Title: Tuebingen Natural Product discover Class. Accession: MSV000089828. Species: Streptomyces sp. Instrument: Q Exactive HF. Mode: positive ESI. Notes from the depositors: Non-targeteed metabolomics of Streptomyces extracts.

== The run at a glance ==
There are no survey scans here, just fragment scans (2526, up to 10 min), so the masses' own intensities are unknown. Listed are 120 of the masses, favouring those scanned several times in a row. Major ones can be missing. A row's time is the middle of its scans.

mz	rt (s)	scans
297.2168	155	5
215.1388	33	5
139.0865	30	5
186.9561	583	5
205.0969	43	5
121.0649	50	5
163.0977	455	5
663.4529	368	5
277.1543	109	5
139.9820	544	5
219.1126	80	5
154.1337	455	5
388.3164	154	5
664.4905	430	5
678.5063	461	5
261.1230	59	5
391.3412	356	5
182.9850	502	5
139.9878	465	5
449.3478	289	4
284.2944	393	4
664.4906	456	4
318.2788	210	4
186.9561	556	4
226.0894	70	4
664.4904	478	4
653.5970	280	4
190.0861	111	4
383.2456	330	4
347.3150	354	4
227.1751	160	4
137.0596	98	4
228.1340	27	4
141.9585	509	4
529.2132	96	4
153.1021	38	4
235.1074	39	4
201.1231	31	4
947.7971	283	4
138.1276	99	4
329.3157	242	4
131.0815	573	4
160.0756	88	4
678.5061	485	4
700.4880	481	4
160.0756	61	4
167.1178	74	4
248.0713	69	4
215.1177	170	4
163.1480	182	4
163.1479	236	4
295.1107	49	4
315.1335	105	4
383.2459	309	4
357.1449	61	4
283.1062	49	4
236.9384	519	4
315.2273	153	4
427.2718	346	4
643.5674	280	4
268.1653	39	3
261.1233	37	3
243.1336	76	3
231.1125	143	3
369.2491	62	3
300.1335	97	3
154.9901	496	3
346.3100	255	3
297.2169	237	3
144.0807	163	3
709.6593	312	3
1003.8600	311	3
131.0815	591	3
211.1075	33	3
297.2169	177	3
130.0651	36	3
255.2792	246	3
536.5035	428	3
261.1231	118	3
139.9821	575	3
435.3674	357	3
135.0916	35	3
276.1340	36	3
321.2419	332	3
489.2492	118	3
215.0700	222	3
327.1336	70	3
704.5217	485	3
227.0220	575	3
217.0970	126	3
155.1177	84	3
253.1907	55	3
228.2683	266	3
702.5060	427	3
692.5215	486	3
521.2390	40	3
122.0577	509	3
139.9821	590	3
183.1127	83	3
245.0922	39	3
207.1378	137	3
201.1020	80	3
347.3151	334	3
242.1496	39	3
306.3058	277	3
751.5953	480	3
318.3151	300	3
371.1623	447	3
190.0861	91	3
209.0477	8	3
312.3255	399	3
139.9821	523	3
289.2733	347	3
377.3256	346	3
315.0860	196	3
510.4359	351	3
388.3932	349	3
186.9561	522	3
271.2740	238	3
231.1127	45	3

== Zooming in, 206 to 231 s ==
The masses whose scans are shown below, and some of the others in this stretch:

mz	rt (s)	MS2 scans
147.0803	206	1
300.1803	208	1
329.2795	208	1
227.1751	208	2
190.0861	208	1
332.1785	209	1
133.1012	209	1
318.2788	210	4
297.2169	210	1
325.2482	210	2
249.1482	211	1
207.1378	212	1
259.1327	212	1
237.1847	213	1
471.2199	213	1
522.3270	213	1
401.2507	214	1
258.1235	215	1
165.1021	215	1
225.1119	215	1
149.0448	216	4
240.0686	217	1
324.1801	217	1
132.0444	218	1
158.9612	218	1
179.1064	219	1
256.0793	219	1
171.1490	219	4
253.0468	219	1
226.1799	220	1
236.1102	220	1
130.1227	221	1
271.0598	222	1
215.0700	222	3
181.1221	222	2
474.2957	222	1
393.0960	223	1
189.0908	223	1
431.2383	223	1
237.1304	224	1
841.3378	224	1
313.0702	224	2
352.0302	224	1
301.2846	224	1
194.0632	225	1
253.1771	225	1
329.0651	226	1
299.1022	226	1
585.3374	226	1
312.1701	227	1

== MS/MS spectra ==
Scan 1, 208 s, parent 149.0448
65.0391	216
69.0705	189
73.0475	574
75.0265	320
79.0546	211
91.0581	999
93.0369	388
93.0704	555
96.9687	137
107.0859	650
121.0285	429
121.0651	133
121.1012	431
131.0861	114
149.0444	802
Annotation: By mass alone: 79.0546 C6H7+.

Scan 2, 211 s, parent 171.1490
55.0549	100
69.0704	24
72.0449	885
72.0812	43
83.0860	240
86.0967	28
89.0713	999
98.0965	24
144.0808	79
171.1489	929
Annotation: C9H19N2O+; most likely C9H18N2O as [M+H]+. No structure assigned.
Ranked candidates for C9H18N2O [M+H]+: 3-Cyclohexyl-1,1-dimethylurea, CN(C)C(=O)NC1CCCCC1 (28%); not listed (72%)
Fragment ions: 171.1489: C9H19N2O+ (precursor); 89.0713: C3H9N2O+; 83.0860: C6H11+; 72.0812: C4H10N+; 72.0449: C3H6NO+; 55.0549: C4H7+

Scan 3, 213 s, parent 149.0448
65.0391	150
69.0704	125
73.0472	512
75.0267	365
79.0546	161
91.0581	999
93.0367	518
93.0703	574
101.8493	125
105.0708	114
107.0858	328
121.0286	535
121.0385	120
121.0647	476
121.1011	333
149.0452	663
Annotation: By mass alone: 79.0546 C6H7+.

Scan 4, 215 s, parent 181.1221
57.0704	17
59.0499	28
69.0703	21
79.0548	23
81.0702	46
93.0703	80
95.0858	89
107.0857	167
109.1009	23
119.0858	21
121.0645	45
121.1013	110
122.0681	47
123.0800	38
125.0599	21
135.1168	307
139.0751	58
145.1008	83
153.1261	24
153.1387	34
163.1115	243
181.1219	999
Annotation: Tentatively Dihydroactinidiolide, CC1(C)CCCC2(C)OC(=O)C=C12 (C11H16O2, [M+H]+). Class: Benzofurans.
Ranked candidates for C11H16O2 [M+H]+: Dihydroactinidiolide, CC1(C)CCCC2(C)OC(=O)C=C12 (62%); not listed (38%)
Fragment ions: 181.1219: C11H17O2+ (precursor); 163.1115: C11H15O+; 145.1008: C11H13+; 139.0751: C8H11O2+; 135.1168: C10H15+; 125.0599: C7H9O2+; 123.0800: C8H11O+; 121.1013: C9H13+; 121.0645: C8H9O+; 119.0858: C9H11+; 109.1009: C8H13+; 107.0857: C8H11+; 95.0858: C7H11+; 93.0703: C7H9+; 81.0702: C6H9+; 79.0548: C6H7+; 69.0703: C5H9+; 59.0499: C3H7O+; 57.0704: C4H9+

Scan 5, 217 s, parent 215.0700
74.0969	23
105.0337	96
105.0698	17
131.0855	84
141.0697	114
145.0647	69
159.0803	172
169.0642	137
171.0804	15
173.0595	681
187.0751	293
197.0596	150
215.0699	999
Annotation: C13H11O3+; most likely C13H10O3 as [M+H]+. No structure assigned.
Ranked candidates for C13H10O3 [M+H]+: 2-acetyl-3-methylnaphthalene-1,4-dione, CC(=O)C1=C(C)C(=O)c2ccccc2C1=O (34%); 2-(2-oxopropyl)naphthalene-1,4-dione, CC(=O)CC1=CC(=O)c2ccccc2C1=O (13%); not listed (53%)
Fragment ions: 215.0699: C13H11O3+ (precursor); 197.0596: C13H9O2+; 187.0751: C12H11O2+; 173.0595: C11H9O2+; 169.0642: C12H9O+; 159.0803: C11H11O+; 145.0647: C10H9O+; 141.0697: C11H9+; 131.0855: C10H11+; 105.0337: C7H5O+

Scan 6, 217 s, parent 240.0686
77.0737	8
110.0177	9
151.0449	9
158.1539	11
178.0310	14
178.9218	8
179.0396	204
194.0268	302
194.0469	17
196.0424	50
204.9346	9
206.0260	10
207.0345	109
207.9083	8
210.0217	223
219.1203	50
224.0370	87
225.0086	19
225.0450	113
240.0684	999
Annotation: C11H14NO3S+; most likely C11H13NO3S as [M+H]+. No structure assigned.
Ranked candidates for C11H13NO3S [M+H]+: 5,6,7-trimethoxy-2-methyl-1,3-benzothiazole, COc1cc2nc(C)sc2c(OC)c1OC (36%); not listed (64%)
Fragment ions: 240.0684: C11H14NO3S+ (precursor); 225.0450: C10H11NO3S+•; 224.0370: C10H10NO3S+; 210.0217: C9H8NO3S+; 207.0345: C10H9NO2S+•; 196.0424: C9H10NO2S+; 194.0268: C9H8NO2S+; 179.0396: C9H9NOS+•

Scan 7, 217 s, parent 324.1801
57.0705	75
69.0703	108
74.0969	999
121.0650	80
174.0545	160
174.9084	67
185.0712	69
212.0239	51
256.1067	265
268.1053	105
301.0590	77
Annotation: Ion formula probably C17H26NO5+.
Fragment ions: 174.0545: C10H8NO2+; 121.0650: C8H9O+; 74.0969: C4H12N+; 69.0703: C5H9+; 57.0705: C4H9+

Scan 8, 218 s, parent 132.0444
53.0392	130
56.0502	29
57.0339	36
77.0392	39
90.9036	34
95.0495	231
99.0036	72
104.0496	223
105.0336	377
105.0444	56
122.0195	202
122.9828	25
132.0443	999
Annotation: C8H6NO+; most likely C8H5NO as [M+H]+. No structure assigned.

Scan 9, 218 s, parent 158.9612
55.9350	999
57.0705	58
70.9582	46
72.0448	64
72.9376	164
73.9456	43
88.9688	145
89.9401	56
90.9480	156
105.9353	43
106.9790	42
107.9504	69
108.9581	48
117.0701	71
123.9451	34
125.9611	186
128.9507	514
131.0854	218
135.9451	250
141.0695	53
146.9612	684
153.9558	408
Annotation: Likely inorganic or metal-containing ion.

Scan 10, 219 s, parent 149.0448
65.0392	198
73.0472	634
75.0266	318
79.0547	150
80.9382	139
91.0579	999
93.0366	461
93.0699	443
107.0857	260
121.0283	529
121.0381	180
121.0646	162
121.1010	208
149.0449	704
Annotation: By mass alone: 79.0547 C6H7+.

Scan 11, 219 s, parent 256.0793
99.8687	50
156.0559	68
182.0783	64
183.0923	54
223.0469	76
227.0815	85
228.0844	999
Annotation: Precursor loses CO to 228.0844. By mass alone: 156.0559 C9H6N3+.

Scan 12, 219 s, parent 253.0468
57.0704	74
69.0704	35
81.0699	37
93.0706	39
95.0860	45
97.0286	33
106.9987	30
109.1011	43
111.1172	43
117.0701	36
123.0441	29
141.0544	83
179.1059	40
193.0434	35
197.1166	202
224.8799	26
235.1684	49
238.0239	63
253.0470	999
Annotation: By mass alone: 141.0544 C7H9O3+, 123.0441 C7H7O2+, 117.0701 C9H9+, 97.0286 C5H5O2+, 95.0860 C7H11+, 81.0699 C6H9+.

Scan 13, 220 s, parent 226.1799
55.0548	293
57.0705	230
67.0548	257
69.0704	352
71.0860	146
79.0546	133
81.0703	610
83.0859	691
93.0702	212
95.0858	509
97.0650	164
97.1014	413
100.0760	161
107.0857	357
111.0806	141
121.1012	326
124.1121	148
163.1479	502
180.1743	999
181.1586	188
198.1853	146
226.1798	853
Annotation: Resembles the [M+H-H2O]+ spectrum of FA 13:1;O2 (m/z 227.1642); the precursor differs by +HN -O. 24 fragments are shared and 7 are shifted. That gives C13H24NO2+. Probably O replaced by NH (such as acid to amide); the site is not known. The link is tentative.
Fragment ions: 226.1798: C13H24NO2+ (precursor); 181.1586: C12H21O+; 180.1743: C12H22N+; 163.1479: C12H19+; 124.1121: C8H14N+; 121.1012: C9H13+; 111.0806: C7H11O+; 107.0857: C8H11+; 100.0760: C5H10NO+; 97.1014: C7H13+; 97.0650: C6H9O+; 95.0858: C7H11+; 93.0702: C7H9+; 83.0859: C6H11+; 81.0703: C6H9+; 79.0546: C6H7+; 71.0860: C5H11+; 69.0704: C5H9+; 67.0548: C5H7+; 57.0705: C4H9+; 55.0548: C4H7+

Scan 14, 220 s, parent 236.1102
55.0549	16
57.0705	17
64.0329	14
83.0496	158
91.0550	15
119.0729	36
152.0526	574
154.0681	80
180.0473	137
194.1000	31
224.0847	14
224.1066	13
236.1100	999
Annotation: C13H18NOS+; most likely C13H17NOS as [M+H]+. No structure assigned.
Fragment ions: 236.1100: C13H18NOS+ (precursor); 194.1000: C11H16NS+; 180.0473: C9H10NOS+; 154.0681: C8H12NS+; 152.0526: C8H10NS+; 83.0496: C5H7O+

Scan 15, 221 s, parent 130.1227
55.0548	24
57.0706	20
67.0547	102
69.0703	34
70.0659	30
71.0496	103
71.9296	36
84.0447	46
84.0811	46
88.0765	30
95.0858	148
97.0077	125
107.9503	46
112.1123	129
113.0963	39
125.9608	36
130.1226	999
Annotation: Ion formula C7H16NO+; adduct and structure open.
Fragment ions: 130.1226: C7H16NO+ (precursor); 113.0963: C7H13O+; 112.1123: C7H14N+; 95.0858: C7H11+; 88.0765: C4H10NO+; 84.0811: C5H10N+; 71.0496: C4H7O+; 70.0659: C4H8N+; 69.0703: C5H9+; 67.0547: C5H7+; 57.0706: C4H9+; 55.0548: C4H7+

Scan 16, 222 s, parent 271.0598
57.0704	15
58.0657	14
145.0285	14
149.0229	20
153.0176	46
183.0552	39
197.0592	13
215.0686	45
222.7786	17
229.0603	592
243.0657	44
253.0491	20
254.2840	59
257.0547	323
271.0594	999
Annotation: Ion formula C15H11O5+; adduct and structure open.

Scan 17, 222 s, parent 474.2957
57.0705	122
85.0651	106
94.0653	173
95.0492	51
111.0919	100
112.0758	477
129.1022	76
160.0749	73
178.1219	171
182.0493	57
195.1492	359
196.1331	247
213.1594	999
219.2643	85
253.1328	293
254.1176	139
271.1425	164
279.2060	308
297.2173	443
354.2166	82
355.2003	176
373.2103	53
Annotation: By mass alone: 129.1022 C6H13N2O+, 112.0758 C6H10NO+, 111.0919 C6H11N2+, 95.0492 C6H7O+, 94.0653 C6H8N+, 85.0651 C5H9O+.

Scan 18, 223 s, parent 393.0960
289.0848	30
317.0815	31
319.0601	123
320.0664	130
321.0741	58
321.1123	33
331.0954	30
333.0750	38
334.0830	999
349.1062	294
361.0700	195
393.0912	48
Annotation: Ion formula C22H17O7+; adduct and structure open. Possibly formed in the source.
Fragment ions: 361.0700: C21H13O6+; 334.0830: C20H14O5+•; 319.0601: C19H11O5+

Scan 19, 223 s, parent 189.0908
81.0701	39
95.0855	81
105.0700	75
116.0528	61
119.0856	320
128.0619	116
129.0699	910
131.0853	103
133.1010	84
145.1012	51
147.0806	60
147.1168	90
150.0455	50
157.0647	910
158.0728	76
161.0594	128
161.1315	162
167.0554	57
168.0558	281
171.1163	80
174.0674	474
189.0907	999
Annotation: Ion formula C12H13O2+; adduct and structure open.
Fragment ions: 189.0907: C12H13O2+ (precursor); 174.0674: C11H10O2+•; 161.0594: C10H9O2+; 157.0647: C11H9O+; 147.0806: C10H11O+; 145.1012: C11H13+; 133.1010: C10H13+; 131.0853: C10H11+; 129.0699: C10H9+; 128.0619: C10H8+•; 119.0856: C9H11+; 105.0700: C8H9+; 81.0701: C6H9+

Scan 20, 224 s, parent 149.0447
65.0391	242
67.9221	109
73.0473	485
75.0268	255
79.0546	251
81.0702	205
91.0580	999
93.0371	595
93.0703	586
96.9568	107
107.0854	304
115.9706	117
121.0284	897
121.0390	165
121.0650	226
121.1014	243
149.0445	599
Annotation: By mass alone: 79.0546 C6H7+.

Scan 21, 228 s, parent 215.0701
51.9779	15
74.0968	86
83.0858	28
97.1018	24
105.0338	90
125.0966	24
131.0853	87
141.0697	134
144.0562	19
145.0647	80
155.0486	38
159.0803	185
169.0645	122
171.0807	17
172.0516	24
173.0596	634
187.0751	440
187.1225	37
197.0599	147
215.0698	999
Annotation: C13H11O3+; most likely C13H10O3 as [M+H]+. No structure assigned.
Ranked candidates for C13H10O3 [M+H]+: 2-acetyl-3-methylnaphthalene-1,4-dione, CC(=O)C1=C(C)C(=O)c2ccccc2C1=O (34%); 2-(2-oxopropyl)naphthalene-1,4-dione, CC(=O)CC1=CC(=O)c2ccccc2C1=O (13%); not listed (53%)
Fragment ions: 215.0698: C13H11O3+ (precursor); 197.0599: C13H9O2+; 187.0751: C12H11O2+; 173.0596: C11H9O2+; 169.0645: C12H9O+; 159.0803: C11H11O+; 155.0486: C11H7O+; 145.0647: C10H9O+; 141.0697: C11H9+; 131.0853: C10H11+; 105.0338: C7H5O+

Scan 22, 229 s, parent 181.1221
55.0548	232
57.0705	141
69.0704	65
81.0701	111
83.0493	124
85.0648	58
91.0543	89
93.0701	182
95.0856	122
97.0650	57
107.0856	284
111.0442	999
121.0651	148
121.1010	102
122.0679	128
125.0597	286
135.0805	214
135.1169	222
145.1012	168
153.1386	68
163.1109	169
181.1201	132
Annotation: C11H17O2+; most likely C11H16O2 as [M+H]+. No structure assigned.
Fragment ions: 163.1109: C11H15O+; 145.1012: C11H13+; 135.1169: C10H15+; 135.0805: C9H11O+; 125.0597: C7H9O2+; 121.1010: C9H13+; 121.0651: C8H9O+; 111.0442: C6H7O2+; 107.0856: C8H11+; 97.0650: C6H9O+; 95.0856: C7H11+; 93.0701: C7H9+; 91.0543: C7H7+; 85.0648: C5H9O+; 83.0493: C5H7O+; 81.0701: C6H9+; 69.0704: C5H9+; 57.0705: C4H9+; 55.0548: C4H7+

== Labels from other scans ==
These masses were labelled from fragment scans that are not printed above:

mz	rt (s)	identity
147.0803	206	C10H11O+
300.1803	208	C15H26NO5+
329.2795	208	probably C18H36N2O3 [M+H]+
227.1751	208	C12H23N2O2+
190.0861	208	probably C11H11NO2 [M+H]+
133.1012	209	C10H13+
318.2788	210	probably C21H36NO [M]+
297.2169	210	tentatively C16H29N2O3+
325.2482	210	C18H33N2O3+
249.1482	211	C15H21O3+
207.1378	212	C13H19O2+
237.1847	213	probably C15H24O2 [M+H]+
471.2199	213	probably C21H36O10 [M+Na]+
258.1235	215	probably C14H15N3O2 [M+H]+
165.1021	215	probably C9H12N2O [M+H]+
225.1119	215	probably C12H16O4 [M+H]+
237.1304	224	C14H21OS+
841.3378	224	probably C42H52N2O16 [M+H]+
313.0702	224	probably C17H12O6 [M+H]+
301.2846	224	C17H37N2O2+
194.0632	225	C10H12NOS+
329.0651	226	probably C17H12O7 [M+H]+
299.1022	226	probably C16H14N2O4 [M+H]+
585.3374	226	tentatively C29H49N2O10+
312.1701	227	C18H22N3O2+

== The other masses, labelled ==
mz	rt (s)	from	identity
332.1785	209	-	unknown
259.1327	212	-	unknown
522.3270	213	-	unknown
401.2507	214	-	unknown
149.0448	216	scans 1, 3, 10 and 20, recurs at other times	unknown (perhaps background, or a peak's tail)
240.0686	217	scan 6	probably C11H13NO3S [M+H]+
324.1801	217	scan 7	tentatively C17H26NO5+
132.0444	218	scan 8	probably C8H5NO [M+H]+
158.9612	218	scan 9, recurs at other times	probably an inorganic or metal-containing ion (perhaps background, or a peak's tail)
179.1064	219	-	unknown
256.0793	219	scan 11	unknown
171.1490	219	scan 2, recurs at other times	probably C9H18N2O [M+H]+ (perhaps background, or a peak's tail)
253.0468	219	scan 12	unknown
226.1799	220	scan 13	C13H24NO2+
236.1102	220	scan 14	probably C13H17NOS [M+H]+
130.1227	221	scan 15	C7H16NO+
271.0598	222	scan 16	probably C15H11O5+
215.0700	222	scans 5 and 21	probably C13H10O3 [M+H]+
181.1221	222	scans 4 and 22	tentatively Dihydroactinidiolide, C11H16O2 [M+H]+
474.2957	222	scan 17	unknown
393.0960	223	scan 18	C22H17O7+
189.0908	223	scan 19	C12H13O2+
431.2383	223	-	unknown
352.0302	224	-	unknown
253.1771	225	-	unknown